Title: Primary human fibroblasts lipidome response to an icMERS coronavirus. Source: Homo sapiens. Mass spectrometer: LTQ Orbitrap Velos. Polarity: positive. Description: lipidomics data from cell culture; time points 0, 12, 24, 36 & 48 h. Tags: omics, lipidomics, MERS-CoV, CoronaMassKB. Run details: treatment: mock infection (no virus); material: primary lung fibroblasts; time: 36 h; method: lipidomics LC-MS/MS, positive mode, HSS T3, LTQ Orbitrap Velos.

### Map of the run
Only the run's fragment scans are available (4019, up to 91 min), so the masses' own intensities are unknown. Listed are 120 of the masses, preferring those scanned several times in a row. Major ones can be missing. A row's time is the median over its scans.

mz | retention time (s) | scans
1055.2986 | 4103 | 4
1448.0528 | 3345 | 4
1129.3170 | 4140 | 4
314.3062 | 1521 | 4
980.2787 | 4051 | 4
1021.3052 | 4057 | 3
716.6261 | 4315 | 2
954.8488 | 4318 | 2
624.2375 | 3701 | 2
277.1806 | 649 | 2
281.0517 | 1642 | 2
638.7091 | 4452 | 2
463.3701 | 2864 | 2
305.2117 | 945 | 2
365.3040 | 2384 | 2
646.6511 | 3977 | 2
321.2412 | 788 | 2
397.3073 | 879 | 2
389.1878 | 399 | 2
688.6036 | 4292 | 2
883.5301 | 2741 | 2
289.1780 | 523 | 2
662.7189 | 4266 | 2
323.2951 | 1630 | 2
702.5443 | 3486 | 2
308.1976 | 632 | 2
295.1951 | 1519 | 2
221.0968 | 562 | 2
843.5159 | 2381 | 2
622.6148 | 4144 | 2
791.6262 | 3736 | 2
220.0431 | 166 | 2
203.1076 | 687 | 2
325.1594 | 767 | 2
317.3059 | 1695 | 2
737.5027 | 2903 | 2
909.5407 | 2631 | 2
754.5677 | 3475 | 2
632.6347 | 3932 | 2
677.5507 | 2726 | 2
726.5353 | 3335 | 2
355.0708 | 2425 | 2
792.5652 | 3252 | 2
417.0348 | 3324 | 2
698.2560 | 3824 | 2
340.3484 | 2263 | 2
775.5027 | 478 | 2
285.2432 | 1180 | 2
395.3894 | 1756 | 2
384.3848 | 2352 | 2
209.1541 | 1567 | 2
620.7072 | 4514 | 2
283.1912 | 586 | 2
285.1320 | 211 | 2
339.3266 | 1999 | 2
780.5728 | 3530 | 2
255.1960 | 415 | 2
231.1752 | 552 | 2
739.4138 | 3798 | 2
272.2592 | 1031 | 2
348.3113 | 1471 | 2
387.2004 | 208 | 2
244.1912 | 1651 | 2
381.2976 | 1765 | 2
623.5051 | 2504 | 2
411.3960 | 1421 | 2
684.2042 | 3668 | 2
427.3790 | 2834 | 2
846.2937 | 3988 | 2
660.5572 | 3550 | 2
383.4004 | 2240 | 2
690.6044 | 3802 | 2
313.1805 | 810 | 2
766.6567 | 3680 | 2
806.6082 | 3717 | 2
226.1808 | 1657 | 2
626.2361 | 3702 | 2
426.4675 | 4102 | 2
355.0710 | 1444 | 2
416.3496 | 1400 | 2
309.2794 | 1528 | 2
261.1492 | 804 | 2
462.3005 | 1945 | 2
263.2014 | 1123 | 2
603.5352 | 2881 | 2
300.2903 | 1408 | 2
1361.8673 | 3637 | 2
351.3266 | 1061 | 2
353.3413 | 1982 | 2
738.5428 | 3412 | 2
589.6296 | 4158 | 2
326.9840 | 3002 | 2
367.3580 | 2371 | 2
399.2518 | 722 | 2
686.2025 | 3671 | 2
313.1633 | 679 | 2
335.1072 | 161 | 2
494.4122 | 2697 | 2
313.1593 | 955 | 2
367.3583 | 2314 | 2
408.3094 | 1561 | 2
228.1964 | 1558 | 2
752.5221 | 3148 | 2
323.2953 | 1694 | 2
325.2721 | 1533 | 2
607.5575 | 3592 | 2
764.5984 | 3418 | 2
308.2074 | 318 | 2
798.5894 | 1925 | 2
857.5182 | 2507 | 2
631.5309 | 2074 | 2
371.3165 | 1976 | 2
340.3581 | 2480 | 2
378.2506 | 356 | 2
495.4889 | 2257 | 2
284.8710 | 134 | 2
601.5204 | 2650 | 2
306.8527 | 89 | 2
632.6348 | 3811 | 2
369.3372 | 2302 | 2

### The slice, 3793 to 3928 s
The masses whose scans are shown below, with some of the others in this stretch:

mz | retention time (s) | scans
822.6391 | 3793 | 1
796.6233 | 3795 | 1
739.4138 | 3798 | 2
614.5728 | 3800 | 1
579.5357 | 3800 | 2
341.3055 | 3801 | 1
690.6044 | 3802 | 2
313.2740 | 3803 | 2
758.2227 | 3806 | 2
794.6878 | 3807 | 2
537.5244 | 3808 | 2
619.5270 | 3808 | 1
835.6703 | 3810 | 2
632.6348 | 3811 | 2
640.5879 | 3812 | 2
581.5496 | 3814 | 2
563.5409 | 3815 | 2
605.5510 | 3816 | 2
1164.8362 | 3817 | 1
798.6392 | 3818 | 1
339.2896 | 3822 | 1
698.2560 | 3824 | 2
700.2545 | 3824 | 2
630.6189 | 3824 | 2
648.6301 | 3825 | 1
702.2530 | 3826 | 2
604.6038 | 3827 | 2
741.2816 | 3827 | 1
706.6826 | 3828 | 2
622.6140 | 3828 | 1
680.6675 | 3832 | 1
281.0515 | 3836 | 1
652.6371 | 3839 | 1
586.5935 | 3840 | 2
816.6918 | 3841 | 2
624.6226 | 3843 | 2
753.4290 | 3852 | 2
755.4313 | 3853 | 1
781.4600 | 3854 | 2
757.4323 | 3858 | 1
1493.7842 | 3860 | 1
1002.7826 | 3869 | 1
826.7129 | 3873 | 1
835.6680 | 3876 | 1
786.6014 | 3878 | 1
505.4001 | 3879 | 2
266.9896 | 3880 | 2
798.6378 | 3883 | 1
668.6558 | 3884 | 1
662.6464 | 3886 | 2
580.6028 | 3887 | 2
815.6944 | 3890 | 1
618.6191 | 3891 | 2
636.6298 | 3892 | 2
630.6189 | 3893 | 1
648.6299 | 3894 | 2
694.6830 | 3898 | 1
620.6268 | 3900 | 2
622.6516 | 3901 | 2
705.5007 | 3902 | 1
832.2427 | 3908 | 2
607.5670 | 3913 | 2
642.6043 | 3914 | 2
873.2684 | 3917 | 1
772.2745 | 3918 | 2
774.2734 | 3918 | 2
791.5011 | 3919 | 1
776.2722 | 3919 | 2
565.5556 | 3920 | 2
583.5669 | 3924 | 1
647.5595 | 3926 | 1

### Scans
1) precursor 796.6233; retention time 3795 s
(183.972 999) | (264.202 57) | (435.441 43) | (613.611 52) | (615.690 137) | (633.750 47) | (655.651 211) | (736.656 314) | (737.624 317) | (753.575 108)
Tentative composition C46H87NO7P+. Much of the strong signal is not assigned to this ion.

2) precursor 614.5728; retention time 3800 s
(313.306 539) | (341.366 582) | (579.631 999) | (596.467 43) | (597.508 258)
Tentative composition C37H76NO5+. A better scan would help confirm this. Much of the strong signal is not assigned to this ion.

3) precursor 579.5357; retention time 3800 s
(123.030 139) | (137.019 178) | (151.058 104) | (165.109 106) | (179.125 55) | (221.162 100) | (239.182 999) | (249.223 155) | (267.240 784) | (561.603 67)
The ion is C37H71O4+. A better scan would help confirm this.

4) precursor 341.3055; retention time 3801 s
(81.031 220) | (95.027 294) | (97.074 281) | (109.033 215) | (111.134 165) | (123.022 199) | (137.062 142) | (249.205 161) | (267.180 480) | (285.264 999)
The ion is C21H41O3+. A better scan would help confirm this. Much of the strong signal is not assigned to this ion.

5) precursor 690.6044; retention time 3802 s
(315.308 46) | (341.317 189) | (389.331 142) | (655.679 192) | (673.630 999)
Likely inorganic or metal-containing ion.

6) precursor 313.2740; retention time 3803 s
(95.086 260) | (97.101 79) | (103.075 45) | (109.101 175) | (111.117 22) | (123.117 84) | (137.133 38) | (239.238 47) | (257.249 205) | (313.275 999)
The ion is C19H37O3+. Class: Glycerolipids.
Fragment ions: 313.275 = precursor; 257.249 = C16H33O2+ (C3H4O lost); 239.238 = C16H31O+ (C3H6O2 lost); 137.133 = C10H17+; 123.117 = C9H15+; 111.117 = C8H15+; 109.101 = C8H13+; 103.075 = C5H11O2+; 97.101 = C7H13+; 95.086 = C7H11+

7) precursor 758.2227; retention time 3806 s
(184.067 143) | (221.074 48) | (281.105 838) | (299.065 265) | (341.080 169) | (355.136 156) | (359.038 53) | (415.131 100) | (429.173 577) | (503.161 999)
Likely siloxane background ion. A better scan would help confirm this.

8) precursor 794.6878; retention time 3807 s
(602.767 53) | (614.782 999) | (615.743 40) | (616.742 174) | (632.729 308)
The ion is C48H92NO7+. A better scan would help confirm this. Much of the strong signal is not assigned to this ion.

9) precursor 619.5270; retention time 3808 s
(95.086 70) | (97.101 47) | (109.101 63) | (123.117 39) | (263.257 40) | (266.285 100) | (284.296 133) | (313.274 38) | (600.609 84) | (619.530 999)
Low-mass fragments fit 123.117 C9H15+, 109.101 C8H13+, 97.101 C7H13+, 95.086 C7H11+.

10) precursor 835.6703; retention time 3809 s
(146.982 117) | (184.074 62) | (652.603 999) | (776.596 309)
Lipid SM 42:2;O2 (C47H93N2O6P, [M+Na]+); chains and positions are not fixed.
Fragment ions: 776.596 = C44H84NNaO6P+ (C3H9N lost); 146.982 = C2H5NaO4P+

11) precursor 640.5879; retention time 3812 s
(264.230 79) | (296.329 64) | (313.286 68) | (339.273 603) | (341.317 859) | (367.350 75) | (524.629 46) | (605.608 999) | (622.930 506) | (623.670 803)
Tentative composition C39H78NO5+. Much of the strong signal is not assigned to this ion.

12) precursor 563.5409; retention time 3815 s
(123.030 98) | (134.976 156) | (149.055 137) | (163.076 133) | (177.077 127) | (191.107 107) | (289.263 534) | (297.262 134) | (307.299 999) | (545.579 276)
Tentative composition C37H71O3+.

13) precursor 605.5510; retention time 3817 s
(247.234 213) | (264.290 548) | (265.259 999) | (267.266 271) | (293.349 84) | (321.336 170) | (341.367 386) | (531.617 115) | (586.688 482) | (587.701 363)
The ion is C39H73O4+. A better scan would help confirm this. Much of the strong signal is not assigned to this ion.

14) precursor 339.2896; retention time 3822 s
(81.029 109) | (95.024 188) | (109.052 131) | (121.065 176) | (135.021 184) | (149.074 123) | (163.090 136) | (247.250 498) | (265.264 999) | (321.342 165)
The ion is C21H39O3+. A better scan would help confirm this. Much of the strong signal is not assigned to this ion.

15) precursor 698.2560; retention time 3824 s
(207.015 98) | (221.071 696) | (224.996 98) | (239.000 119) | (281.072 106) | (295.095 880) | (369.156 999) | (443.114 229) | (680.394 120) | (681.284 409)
Likely siloxane background ion. A better scan would help confirm this.

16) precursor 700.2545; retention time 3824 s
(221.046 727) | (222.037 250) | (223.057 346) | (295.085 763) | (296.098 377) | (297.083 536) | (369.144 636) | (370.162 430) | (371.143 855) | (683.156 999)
Likely siloxane background ion. A better scan would help confirm this.

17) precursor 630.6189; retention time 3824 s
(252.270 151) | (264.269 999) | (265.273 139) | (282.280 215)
The ion is C42H80NO2+. Class: Sphingolipids.
Fragment ions: 282.280 = C18H36NO+; 264.269 = C18H34N+; 252.270 = C17H34N+

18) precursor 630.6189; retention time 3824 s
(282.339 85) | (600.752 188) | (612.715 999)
The ion is C42H80NO2+. A better scan would help confirm this. Much of the strong signal is not assigned to this ion.

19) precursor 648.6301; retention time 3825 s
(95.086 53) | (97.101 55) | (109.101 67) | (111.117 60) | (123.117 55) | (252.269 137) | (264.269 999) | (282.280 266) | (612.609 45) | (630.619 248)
Fragments are those of a ceramide. Mass fits Cer 18:1;O2/24:1, C42H81NO3, as [M+H]+.
Fragment ions: 630.619 = C42H80NO2+ (H2O lost); 612.609 = C42H78NO+ (2 H2O lost); 282.280 = C18H36NO+; 264.269 = C18H34N+; 252.269 = C17H34N+; 123.117 = C9H15+; 111.117 = C8H15+; 109.101 = C8H13+; 97.101 = C7H13+; 95.086 = C7H11+

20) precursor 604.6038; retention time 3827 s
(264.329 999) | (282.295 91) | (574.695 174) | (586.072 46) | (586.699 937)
Tentative composition C40H78NO2+. A better scan would help confirm this. Much of the strong signal is not assigned to this ion.

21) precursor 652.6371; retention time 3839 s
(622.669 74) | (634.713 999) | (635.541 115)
Likely inorganic or metal-containing ion.

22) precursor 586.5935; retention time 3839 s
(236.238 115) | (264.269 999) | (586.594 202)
Tentative composition C40H76NO+. Class: Sphingolipids.
Fragment ions: 586.594 = precursor; 264.269 = C18H34N+; 236.238 = C16H30N+

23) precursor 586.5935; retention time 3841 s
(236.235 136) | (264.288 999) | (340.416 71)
Tentative composition C40H76NO+. A better scan would help confirm this. Much of the strong signal is not assigned to this ion.

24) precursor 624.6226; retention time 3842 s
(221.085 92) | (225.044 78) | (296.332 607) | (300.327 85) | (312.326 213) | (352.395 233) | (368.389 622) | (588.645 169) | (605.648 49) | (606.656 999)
Tentative composition C40H80NO3+. The selected precursor is its M+2 isotope peak.

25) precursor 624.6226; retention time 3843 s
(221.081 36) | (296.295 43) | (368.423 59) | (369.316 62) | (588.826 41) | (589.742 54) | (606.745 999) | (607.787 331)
Tentative composition C40H80NO3+. The selected precursor is its M+2 isotope peak.

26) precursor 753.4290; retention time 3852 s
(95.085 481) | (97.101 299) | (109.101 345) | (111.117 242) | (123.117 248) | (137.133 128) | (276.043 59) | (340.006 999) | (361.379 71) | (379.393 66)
Low-mass fragments fit 137.133 C10H17+, 123.117 C9H15+, 111.117 C8H15+, 109.101 C8H13+, 97.101 C7H13+, 95.085 C7H11+.

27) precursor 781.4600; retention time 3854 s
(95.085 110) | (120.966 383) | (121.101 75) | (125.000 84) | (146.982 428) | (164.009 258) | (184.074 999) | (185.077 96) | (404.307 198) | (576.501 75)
Low-mass fragments fit 121.101 C9H13+, 95.085 C7H11+.

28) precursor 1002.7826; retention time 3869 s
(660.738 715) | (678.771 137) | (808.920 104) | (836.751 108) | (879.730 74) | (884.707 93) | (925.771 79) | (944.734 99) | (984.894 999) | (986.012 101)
Tentative composition C56H108NO13+. A better scan would help confirm this.

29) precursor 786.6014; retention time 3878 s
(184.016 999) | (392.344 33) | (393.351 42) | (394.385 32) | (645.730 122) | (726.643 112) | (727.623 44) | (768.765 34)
Tentative composition C44H85NO8P+. A better scan would help confirm this.
Fragment ions: 184.016 = C7H7NO3P+

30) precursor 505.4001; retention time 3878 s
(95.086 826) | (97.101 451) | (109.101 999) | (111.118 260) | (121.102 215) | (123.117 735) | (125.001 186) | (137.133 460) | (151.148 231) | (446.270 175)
Low-mass fragments fit 151.148 C11H19+, 137.133 C10H17+, 123.117 C9H15+, 121.102 C9H13+, 109.101 C8H13+, 97.101 C7H13+, 95.086 C7H11+. Ranked ion formulas (unconfirmed): C30H53N2O4+ 0.36.

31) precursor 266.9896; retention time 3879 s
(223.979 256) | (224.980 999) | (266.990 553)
Likely inorganic or metal-containing ion.

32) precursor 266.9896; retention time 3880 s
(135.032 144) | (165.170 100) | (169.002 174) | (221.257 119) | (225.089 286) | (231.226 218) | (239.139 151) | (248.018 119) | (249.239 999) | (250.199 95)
Likely inorganic or metal-containing ion. A better scan would help confirm this.

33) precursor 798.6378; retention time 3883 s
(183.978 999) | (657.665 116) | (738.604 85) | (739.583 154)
Tentative composition C46H89NO7P+. A better scan would help confirm this.

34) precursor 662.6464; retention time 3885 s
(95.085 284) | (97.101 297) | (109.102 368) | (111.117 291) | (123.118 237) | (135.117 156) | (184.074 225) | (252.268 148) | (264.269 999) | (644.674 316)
Likely the lipid Cer 43:2;O2 (C43H83NO3, [M+H]+).
Fragment ions: 264.269 = C18H34N+; 135.117 = C10H15+; 123.118 = C9H15+; 111.117 = C8H15+; 109.102 = C8H13+; 97.101 = C7H13+; 95.085 = C7H11+

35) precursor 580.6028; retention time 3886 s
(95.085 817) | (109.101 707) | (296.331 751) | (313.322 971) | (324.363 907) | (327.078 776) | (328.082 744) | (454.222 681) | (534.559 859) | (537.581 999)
Tentative composition C38H78NO2+. A better scan would help confirm this.

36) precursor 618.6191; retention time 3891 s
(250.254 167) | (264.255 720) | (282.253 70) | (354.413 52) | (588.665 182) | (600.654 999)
The ion is C41H80NO2+. A better scan would help confirm this. Much of the strong signal is not assigned to this ion.

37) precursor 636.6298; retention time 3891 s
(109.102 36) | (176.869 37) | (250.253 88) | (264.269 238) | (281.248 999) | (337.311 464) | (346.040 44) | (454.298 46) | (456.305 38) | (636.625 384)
Likely the lipid Cer 41:1;O2 (C41H81NO3, [M+H]+).
Fragment ions: 636.625 = precursor; 337.311 = C22H41O2+; 281.248 = C18H33O2+; 264.269 = C18H34N+; 250.253 = C17H32N+

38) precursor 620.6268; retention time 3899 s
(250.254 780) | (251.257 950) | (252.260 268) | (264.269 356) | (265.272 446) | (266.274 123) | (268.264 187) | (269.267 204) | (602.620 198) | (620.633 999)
Tentative composition C41H80NO2+. The selected precursor is its M+2 isotope peak.

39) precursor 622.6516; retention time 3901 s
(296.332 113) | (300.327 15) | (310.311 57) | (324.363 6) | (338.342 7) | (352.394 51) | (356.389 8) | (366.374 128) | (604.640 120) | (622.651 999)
The ion is C41H84NO2+.
Fragment ions: 622.651 = precursor; 604.640 = C41H82NO+ (H2O lost); 366.374 = C24H48NO+; 356.389 = C23H50NO+; 352.394 = C24H50N+; 338.342 = C22H44NO+; 324.363 = C22H46N+; 310.311 = C20H40NO+; 300.327 = C19H42NO+; 296.332 = C20H42N+

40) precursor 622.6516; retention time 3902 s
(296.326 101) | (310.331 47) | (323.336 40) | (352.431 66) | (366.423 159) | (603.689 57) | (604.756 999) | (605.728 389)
Likely inorganic or metal-containing ion. A better scan would help confirm this.

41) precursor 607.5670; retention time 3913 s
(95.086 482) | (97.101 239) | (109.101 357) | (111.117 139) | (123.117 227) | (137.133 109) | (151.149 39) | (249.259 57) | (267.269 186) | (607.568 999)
The ion is C39H75O4+.
Fragment ions: 607.568 = precursor; 267.269 = C18H35O+; 249.259 = C18H33+; 151.149 = C11H19+; 137.133 = C10H17+; 123.117 = C9H15+; 111.117 = C8H15+; 109.101 = C8H13+; 97.101 = C7H13+; 95.086 = C7H11+

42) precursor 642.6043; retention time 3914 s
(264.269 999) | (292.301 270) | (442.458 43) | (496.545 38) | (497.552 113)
Tentative composition C39H80NO5+. A better scan would help confirm this.
Fragment ions: 292.301 = C20H38N+; 264.269 = C18H34N+

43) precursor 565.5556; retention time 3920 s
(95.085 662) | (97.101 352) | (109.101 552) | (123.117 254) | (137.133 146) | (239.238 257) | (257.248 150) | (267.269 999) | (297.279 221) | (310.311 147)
Ranked ion formulas (unconfirmed): C37H73O3+ 0.78. The first would be C37H72O3 as [M+H]+. Under C37H73O3+: fragments: 297.279 C19H37O2+, 267.269 C18H35O+, 257.248 C16H33O2+, 239.238 C16H31O+, 137.133 C10H17+, 123.117 C9H15+, 109.101 C8H13+, 97.101 C7H13+, 95.085 C7H11+.

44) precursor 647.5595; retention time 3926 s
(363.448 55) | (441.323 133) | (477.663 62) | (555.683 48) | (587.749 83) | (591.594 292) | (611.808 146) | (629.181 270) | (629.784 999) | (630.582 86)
Likely inorganic or metal-containing ion.

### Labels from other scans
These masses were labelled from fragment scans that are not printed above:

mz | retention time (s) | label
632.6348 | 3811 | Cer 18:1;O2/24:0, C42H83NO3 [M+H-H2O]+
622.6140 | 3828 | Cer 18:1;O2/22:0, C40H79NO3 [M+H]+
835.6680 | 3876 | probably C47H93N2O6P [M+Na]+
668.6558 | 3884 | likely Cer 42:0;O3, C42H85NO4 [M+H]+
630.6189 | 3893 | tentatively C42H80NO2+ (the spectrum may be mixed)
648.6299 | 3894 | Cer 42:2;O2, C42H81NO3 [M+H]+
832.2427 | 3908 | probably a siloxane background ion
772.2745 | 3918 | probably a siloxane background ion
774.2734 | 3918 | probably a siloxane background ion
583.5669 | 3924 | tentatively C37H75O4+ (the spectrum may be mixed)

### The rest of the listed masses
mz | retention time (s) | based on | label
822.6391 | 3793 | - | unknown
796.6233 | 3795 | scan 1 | tentatively C46H87NO7P+ (the spectrum may be mixed)
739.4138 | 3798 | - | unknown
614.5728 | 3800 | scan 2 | tentatively C37H76NO5+ (the spectrum may be mixed)
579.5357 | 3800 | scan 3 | probably C37H71O4+
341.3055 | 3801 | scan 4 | probably C21H41O3+ (the spectrum may be mixed)
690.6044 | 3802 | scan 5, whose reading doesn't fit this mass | unknown
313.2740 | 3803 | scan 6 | C19H37O3+
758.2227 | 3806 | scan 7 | probably a siloxane background ion
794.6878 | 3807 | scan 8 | probably C48H92NO7+ (the spectrum may be mixed)
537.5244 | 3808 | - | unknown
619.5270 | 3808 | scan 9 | unknown
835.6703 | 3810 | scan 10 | SM 42:2;O2, C47H93N2O6P [M+Na]+
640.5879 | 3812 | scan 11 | tentatively C39H78NO5+ (the spectrum may be mixed)
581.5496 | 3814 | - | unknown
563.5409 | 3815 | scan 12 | tentatively C37H71O3+
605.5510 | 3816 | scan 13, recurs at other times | probably C39H73O4+ (the spectrum may be mixed) (perhaps background, or a peak's tail)
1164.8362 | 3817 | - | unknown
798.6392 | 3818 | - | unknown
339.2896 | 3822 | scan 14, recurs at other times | probably C21H39O3+ (the spectrum may be mixed) (perhaps background, or a peak's tail)
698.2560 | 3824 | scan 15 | probably a siloxane background ion
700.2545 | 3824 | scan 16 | probably a siloxane background ion
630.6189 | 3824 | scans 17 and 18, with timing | probably [M+H-H2O]+ of the molecule that gives 648.6301 (Cer 18:1;O2/24:1)
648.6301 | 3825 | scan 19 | Cer 18:1;O2/24:1, C42H81NO3 [M+H]+
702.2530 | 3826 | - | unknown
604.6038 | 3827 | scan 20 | tentatively C40H78NO2+ (the spectrum may be mixed)
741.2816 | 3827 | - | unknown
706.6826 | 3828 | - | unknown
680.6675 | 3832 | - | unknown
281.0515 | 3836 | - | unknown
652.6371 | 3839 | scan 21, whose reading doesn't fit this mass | unknown
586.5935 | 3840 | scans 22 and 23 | tentatively C40H76NO+
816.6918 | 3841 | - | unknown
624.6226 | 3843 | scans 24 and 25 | perhaps an isotope peak of C40H80NO3+
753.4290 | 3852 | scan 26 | unknown
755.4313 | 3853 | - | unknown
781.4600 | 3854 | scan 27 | unknown
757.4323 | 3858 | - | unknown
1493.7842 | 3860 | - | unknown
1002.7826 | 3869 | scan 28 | tentatively C56H108NO13+
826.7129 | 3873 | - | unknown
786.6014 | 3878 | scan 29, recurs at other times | tentatively C44H85NO8P+ (perhaps background, or a peak's tail)
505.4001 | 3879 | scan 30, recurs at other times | unknown (perhaps background, or a peak's tail)
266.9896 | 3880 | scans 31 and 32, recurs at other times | probably an inorganic or metal-containing ion (perhaps background, or a peak's tail)
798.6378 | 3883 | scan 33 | tentatively C46H89NO7P+
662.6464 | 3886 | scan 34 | likely Cer 43:2;O2, C43H83NO3 [M+H]+
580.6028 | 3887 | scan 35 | tentatively C38H78NO2+
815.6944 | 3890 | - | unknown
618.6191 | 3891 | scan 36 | probably C41H80NO2+ (the spectrum may be mixed)
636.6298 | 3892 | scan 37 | likely Cer 41:1;O2, C41H81NO3 [M+H]+
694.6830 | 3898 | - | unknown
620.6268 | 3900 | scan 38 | perhaps an isotope peak of C41H80NO2+
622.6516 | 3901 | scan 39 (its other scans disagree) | C41H84NO2+
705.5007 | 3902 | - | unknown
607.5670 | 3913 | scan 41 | C39H75O4+
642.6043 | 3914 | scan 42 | tentatively C39H80NO5+
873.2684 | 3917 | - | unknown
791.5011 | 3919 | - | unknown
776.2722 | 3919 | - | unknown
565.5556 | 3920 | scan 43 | unknown
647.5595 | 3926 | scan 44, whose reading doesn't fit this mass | unknown

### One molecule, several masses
- At 3825 s, 2 masses probably come from one molecule, Cer 18:1;O2/24:1 (C42H81NO3): 648.6301 [M+H]+ and 630.6189 [M+H-H2O]+.